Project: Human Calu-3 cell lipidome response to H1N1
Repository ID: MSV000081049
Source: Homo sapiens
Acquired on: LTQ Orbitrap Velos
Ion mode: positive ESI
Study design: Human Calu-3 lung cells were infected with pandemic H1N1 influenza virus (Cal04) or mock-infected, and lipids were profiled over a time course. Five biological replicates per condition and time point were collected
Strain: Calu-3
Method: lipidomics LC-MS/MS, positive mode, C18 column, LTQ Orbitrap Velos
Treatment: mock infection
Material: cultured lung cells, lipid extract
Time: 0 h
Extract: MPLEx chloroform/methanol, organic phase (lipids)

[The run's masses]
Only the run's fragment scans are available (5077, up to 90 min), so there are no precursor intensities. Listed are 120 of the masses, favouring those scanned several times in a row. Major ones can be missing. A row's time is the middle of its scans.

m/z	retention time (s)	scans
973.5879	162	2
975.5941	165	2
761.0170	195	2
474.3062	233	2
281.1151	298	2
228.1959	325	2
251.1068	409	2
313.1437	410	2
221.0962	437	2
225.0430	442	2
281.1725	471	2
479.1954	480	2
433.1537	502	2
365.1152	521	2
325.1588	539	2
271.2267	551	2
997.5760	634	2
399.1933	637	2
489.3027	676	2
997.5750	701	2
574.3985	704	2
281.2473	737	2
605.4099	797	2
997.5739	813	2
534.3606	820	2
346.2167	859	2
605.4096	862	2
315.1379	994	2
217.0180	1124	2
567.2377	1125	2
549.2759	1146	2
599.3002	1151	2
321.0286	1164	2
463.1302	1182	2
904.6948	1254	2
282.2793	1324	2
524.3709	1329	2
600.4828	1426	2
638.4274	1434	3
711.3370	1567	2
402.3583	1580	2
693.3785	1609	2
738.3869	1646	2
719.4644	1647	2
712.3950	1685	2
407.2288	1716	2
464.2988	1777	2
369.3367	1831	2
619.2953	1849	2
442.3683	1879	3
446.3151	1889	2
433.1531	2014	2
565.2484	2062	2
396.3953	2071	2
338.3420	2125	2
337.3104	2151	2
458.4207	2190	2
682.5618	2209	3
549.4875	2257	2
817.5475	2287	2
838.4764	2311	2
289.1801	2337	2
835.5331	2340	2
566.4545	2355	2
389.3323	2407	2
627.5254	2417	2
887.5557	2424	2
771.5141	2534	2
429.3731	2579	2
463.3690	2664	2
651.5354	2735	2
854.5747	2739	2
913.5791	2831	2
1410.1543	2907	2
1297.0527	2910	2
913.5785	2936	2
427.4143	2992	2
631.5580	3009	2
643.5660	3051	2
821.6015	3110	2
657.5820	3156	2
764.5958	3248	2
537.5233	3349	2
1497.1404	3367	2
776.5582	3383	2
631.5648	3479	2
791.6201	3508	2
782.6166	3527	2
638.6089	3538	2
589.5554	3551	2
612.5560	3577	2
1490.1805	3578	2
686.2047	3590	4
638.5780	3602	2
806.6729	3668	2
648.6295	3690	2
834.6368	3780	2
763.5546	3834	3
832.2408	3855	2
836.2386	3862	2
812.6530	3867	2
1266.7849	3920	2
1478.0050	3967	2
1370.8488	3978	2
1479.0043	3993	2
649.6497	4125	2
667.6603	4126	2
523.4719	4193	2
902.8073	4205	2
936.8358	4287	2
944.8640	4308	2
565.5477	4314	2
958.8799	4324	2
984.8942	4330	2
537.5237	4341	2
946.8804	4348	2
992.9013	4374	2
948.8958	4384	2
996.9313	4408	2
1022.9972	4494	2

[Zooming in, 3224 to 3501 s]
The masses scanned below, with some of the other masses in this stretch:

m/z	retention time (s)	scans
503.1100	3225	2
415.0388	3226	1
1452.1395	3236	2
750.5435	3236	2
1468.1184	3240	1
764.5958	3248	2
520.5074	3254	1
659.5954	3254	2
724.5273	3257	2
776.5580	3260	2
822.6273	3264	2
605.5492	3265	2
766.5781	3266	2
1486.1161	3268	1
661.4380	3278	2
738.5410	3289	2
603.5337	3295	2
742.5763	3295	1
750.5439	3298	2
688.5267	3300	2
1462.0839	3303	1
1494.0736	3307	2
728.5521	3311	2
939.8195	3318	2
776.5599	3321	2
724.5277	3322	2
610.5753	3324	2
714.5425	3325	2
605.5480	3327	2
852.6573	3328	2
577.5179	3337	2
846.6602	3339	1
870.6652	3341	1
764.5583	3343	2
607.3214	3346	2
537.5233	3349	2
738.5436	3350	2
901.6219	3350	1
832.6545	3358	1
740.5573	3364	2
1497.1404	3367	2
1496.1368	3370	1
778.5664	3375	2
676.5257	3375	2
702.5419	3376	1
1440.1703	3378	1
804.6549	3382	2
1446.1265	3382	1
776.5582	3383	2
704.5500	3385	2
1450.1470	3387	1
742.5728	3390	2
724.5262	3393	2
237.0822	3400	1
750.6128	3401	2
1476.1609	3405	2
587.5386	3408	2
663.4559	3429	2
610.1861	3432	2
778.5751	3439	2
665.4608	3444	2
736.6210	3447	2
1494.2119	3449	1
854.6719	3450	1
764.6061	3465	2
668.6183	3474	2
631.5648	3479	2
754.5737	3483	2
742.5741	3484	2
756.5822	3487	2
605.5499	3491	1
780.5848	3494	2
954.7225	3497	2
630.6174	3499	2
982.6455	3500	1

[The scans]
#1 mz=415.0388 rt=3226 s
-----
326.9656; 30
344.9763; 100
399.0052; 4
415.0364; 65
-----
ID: Likely inorganic or metal-containing ion.

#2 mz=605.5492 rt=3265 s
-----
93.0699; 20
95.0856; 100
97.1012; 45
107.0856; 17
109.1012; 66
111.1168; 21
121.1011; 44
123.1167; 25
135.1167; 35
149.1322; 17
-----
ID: C39H73O4+; most likely C39H74O5 as [M+H-H2O]+. No structure assigned. Class: Glycerolipids.
Assigned peaks: m/z 93.0699 C7H9+; m/z 95.0856 C7H11+; m/z 97.1012 C7H13+; m/z 107.0856 C8H11+; m/z 109.1012 C8H13+; m/z 111.1168 C8H15+; m/z 121.1011 C9H13+; m/z 123.1167 C9H15+; m/z 135.1167 C10H15+; m/z 149.1322 C11H17+

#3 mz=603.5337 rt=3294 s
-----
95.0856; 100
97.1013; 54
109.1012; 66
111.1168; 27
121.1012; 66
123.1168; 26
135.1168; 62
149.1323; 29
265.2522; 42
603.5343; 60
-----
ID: C39H71O4+; most likely C39H72O5 as [M+H-H2O]+. No structure assigned. Class: Glycerolipids.
Assigned peaks: m/z 95.0856 C7H11+; m/z 97.1013 C7H13+; m/z 109.1012 C8H13+; m/z 111.1168 C8H15+; m/z 121.1012 C9H13+; m/z 123.1168 C9H15+; m/z 135.1168 C10H15+; m/z 149.1323 C11H17+; m/z 265.2522 C18H33O+; m/z 603.5343 precursor

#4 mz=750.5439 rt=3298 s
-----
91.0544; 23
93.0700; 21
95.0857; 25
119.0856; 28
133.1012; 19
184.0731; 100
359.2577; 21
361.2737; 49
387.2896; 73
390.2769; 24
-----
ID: Ion formula C43H77NO7P+; adduct and structure open. Class: Glycerophospholipids.
Assigned peaks: m/z 91.0544 C7H7+; m/z 93.0700 C7H9+; m/z 95.0857 C7H11+; m/z 119.0856 C9H11+; m/z 133.1012 C10H13+; m/z 184.0731 C5H15NO4P+; m/z 359.2577 C23H35O3+; m/z 361.2737 C23H37O3+; m/z 387.2896 C25H39O3+; m/z 390.2769 C20H41NO4P+

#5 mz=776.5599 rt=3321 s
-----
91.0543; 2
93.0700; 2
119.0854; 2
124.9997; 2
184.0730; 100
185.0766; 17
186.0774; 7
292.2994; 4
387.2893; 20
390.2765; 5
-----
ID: Ion formula C45H79NO7P+; adduct and structure open. Class: Glycerophospholipids.
Assigned peaks: m/z 184.0730 C5H15NO4P+; m/z 292.2994 C20H38N+; m/z 387.2893 C25H39O3+; m/z 390.2765 C20H41NO4P+

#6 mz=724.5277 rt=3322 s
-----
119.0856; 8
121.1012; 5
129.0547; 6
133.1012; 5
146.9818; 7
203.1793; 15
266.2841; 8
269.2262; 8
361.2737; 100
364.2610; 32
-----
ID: Ion formula C41H75NO7P+; adduct and structure open.
Assigned peaks: m/z 119.0856 C9H11+; m/z 121.1012 C9H13+; m/z 129.0547 C6H9O3+; m/z 133.1012 C10H13+; m/z 203.1793 C15H23+; m/z 266.2841 C18H36N+; m/z 269.2262 C20H29+; m/z 361.2737 C23H37O3+; m/z 364.2610 C18H39NO4P+

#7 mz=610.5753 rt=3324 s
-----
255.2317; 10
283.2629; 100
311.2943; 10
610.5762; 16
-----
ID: Ion formula probably C38H76NO4+.
Assigned peaks: m/z 255.2317 C16H31O2+; m/z 283.2629 C18H35O2+; m/z 311.2943 C20H39O2+; m/z 610.5762 precursor
Structure candidates for C38H76NO4 [M]+, most likely first: bis(2-hexadecanoyloxyethyl)-dimethylazanium, CCCCCCCCCCCCCCCC(=O)OCC[N+](C)(C)CCOC(=O)CCCCCCCCCCCCCCC (0.36); none of these (0.64)

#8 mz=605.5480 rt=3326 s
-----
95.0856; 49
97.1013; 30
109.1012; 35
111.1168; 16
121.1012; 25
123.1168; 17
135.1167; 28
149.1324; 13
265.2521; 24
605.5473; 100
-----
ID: C39H73O4+; most likely C39H74O5 as [M+H-H2O]+. No structure assigned. Class: Glycerolipids.
Assigned peaks: m/z 95.0856 C7H11+; m/z 97.1013 C7H13+; m/z 109.1012 C8H13+; m/z 111.1168 C8H15+; m/z 121.1012 C9H13+; m/z 123.1168 C9H15+; m/z 135.1167 C10H15+; m/z 149.1324 C11H17+; m/z 265.2521 C18H33O+; m/z 605.5473 precursor

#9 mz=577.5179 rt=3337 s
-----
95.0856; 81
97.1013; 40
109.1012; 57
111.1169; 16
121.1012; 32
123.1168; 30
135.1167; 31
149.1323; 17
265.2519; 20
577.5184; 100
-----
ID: Ion formula C37H69O4+; adduct and structure open.
Assigned peaks: m/z 95.0856 C7H11+; m/z 97.1013 C7H13+; m/z 109.1012 C8H13+; m/z 111.1169 C8H15+; m/z 121.1012 C9H13+; m/z 123.1168 C9H15+; m/z 135.1167 C10H15+; m/z 149.1323 C11H17+; m/z 265.2519 C18H33O+; m/z 577.5184 precursor

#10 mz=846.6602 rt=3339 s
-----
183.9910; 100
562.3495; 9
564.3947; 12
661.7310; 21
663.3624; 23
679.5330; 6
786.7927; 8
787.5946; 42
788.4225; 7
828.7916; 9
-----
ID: Ion formula probably C54H88NO6+. Much of the strong signal is not assigned to this ion.

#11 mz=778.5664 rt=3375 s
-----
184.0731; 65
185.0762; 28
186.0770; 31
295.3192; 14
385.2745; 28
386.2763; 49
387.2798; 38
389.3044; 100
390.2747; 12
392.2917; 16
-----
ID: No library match. No confident formula.

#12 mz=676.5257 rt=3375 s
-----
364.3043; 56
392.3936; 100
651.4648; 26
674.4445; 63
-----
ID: Ion formula C37H75NO7P+; adduct and structure open. This scan alone may not settle the call.

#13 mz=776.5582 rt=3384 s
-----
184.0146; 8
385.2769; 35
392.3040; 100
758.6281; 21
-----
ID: Ion formula probably C45H79NO7P+. Class: Glycerophospholipids.
Assigned peaks: m/z 385.2769 C28H35N+•

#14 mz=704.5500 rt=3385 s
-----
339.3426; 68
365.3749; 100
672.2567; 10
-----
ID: Ion formula probably C39H77NO7P+. The selected precursor is its M+2 isotope peak.

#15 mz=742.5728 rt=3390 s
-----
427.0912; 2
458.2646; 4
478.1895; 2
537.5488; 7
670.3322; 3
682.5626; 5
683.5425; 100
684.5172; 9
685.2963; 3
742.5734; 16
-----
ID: Ion formula probably C40H82NNaO7P+. This scan alone may not settle the call.

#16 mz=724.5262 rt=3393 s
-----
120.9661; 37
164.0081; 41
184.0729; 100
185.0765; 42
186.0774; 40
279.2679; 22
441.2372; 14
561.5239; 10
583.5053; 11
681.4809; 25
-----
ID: Ion formula C39H76NNaO7P+; adduct and structure open. Class: Glycerophospholipids.
Assigned peaks: m/z 164.0081 C2H8NNaO4P+; m/z 279.2679 C19H35O+; m/z 441.2372 C21H39NaO6P+; m/z 561.5239 C37H69O3+; m/z 583.5053 C37H68NaO3+; m/z 681.4809 C37H71NaO7P+ (loss of C2H5N)

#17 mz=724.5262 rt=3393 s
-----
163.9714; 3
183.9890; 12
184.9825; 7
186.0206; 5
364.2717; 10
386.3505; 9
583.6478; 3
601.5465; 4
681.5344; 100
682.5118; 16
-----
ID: Ion formula C39H76NNaO7P+; adduct and structure open. This scan alone may not settle the call. Much of the strong signal is not assigned to this ion.

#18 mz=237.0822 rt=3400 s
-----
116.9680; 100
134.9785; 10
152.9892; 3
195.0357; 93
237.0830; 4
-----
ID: Likely inorganic or metal-containing ion.

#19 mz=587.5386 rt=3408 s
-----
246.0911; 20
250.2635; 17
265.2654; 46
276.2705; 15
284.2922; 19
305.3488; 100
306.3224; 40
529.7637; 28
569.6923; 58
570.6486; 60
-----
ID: Ion formula probably C39H71O3+. This scan alone may not settle the call. Much of the strong signal is not assigned to this ion.

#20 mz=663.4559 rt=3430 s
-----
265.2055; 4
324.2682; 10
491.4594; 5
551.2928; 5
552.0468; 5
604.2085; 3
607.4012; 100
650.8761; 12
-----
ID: Ion formula C42H64O4P+; adduct and structure open. This scan alone may not settle the call.

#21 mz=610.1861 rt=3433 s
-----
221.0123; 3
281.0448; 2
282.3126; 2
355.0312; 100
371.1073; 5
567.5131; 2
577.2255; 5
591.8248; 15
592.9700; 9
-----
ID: Likely siloxane background ion. This scan alone may not settle the call.

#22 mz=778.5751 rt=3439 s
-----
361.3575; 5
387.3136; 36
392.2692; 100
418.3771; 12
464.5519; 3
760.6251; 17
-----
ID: Ion formula C45H81NO7P+; adduct and structure open. Class: Glycerophospholipids. This scan alone may not settle the call.
Assigned peaks: m/z 387.3136 C25H41NO2+•

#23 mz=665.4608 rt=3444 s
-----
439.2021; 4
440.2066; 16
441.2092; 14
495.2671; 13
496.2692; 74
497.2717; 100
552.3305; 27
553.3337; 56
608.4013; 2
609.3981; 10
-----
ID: Ion formula probably C42H64O4P+. The selected precursor is its M+2 isotope peak.

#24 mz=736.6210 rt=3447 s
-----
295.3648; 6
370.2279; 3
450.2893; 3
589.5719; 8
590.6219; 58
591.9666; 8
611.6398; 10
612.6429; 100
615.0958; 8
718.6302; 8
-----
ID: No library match. Ranked ion formulas (unconfirmed): C48H82NO4+ 0.10.

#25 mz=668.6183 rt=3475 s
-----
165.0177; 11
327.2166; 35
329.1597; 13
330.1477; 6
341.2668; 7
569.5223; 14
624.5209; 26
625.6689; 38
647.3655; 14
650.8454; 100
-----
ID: Ion formula probably C41H82NO5+.

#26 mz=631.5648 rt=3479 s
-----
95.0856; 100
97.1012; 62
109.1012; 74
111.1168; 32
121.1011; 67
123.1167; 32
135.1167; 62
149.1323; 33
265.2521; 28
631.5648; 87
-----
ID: Ion formula probably C41H75O4+.
Assigned peaks: m/z 95.0856 C7H11+; m/z 97.1012 C7H13+; m/z 109.1012 C8H13+; m/z 111.1168 C8H15+; m/z 121.1011 C9H13+; m/z 123.1167 C9H15+; m/z 135.1167 C10H15+; m/z 149.1323 C11H17+; m/z 265.2521 C18H33O+; m/z 631.5648 precursor

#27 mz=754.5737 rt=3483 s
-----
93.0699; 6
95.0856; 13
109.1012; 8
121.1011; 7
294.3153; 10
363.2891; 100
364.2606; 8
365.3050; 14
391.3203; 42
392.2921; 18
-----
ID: Ion formula C43H81NO7P+; adduct and structure open. Class: Glycerophospholipids.
Assigned peaks: m/z 93.0699 C7H9+; m/z 95.0856 C7H11+; m/z 109.1012 C8H13+; m/z 121.1011 C9H13+; m/z 294.3153 C20H40N+; m/z 363.2891 C23H39O3+; m/z 364.2606 C18H39NO4P+; m/z 365.3050 C23H41O3+; m/z 391.3203 C25H43O3+; m/z 392.2921 C20H43NO4P+

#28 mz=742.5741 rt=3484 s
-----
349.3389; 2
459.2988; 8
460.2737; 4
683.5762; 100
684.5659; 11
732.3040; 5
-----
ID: Ion formula C42H81NO7P+; adduct and structure open. This scan alone may not settle the call.
Assigned peaks: m/z 683.5762 C41H80O5P+ (loss of CHNO2)

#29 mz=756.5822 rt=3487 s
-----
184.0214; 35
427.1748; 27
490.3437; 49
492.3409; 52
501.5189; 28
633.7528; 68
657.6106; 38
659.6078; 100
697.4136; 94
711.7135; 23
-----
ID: Ion formula probably C43H81NO7P+. The selected precursor is its M+2 isotope peak.

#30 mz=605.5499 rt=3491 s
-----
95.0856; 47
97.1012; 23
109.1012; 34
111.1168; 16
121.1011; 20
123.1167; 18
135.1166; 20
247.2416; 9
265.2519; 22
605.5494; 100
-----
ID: C39H73O4+; most likely C39H74O5 as [M+H-H2O]+. No structure assigned. Class: Glycerolipids.
Assigned peaks: m/z 95.0856 C7H11+; m/z 97.1012 C7H13+; m/z 109.1012 C8H13+; m/z 111.1168 C8H15+; m/z 121.1011 C9H13+; m/z 123.1167 C9H15+; m/z 135.1166 C10H15+; m/z 247.2416 C18H31+; m/z 265.2519 C18H33O+; m/z 605.5494 precursor

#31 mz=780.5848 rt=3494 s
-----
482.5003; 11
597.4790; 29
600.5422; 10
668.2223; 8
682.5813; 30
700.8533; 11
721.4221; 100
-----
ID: Ion formula probably C45H81NO7P+. The selected precursor is its M+2 isotope peak.

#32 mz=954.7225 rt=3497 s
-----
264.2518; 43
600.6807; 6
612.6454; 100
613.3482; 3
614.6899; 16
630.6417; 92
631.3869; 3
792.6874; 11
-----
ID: Ion formula C54H100NO12+; adduct and structure open. This scan alone may not settle the call.

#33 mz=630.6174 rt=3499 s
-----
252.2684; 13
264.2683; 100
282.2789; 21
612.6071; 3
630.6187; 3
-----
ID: The fragments point to ceramide: Cer 18:1;O2/24:1, C42H81NO3, [M+H-H2O]+.
Assigned peaks: m/z 252.2684 C17H34N+; m/z 264.2683 C18H34N+; m/z 282.2789 C18H36NO+; m/z 630.6187 precursor

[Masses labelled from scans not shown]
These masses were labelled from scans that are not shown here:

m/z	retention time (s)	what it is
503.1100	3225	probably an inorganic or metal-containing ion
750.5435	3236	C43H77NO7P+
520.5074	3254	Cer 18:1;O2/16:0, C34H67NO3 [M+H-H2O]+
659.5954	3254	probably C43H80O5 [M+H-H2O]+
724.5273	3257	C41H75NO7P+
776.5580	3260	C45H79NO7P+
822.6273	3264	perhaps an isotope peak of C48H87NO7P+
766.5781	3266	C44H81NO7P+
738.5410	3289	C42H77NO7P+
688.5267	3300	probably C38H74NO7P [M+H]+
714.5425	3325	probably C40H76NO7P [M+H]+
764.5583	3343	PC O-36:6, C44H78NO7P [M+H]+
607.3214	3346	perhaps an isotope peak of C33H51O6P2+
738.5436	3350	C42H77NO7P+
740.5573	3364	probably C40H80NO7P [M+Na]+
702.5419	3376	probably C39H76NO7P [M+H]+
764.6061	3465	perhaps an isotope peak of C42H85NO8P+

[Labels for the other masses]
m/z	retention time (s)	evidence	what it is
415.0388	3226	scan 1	probably an inorganic or metal-containing ion
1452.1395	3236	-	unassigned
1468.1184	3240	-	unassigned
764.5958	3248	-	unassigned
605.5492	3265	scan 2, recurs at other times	probably C39H74O5 [M+H-H2O]+ (perhaps background, or a peak's tail)
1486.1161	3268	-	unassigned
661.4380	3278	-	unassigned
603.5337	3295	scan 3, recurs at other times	probably C39H72O5 [M+H-H2O]+ (perhaps background, or a peak's tail)
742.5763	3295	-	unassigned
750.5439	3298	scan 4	C43H77NO7P+
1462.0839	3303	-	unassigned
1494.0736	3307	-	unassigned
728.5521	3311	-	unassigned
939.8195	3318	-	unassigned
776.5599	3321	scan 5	C45H79NO7P+
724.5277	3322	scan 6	C41H75NO7P+
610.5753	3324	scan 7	tentatively C38H76NO4+
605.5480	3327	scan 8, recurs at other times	probably C39H74O5 [M+H-H2O]+ (perhaps background, or a peak's tail)
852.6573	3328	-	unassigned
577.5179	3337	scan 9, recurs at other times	C37H69O4+ (perhaps background, or a peak's tail)
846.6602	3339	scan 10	tentatively C54H88NO6+ (the spectrum may be mixed)
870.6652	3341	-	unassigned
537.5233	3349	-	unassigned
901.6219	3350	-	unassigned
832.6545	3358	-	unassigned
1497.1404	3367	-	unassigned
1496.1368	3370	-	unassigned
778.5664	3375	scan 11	unassigned
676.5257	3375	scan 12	probably C37H75NO7P+
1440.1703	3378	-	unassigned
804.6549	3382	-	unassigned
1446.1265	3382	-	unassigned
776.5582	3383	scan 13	tentatively C45H79NO7P+
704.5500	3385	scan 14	perhaps an isotope peak of C39H77NO7P+
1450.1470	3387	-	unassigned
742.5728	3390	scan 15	tentatively C40H82NNaO7P+
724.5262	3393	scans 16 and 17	C39H76NNaO7P+
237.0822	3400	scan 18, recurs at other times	probably an inorganic or metal-containing ion (perhaps background, or a peak's tail)
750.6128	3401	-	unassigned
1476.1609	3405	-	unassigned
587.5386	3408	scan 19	tentatively C39H71O3+ (the spectrum may be mixed)
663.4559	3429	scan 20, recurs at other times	probably C42H64O4P+ (perhaps background, or a peak's tail)
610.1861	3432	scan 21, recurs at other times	probably a siloxane background ion (perhaps background, or a peak's tail)
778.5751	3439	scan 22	probably C45H81NO7P+
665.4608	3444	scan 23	perhaps an isotope peak of C42H64O4P+
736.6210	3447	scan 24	unassigned
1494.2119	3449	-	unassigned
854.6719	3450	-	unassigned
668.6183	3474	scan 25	tentatively C41H82NO5+
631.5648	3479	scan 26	tentatively C41H75O4+
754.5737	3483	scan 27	C43H81NO7P+
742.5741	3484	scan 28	probably C42H81NO7P+
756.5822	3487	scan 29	perhaps an isotope peak of C43H81NO7P+
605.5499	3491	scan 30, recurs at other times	probably C39H74O5 [M+H-H2O]+ (perhaps background, or a peak's tail)
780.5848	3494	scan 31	perhaps an isotope peak of C45H81NO7P+
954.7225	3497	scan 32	probably C54H100NO12+
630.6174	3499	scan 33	Cer 18:1;O2/24:1, C42H81NO3 [M+H-H2O]+
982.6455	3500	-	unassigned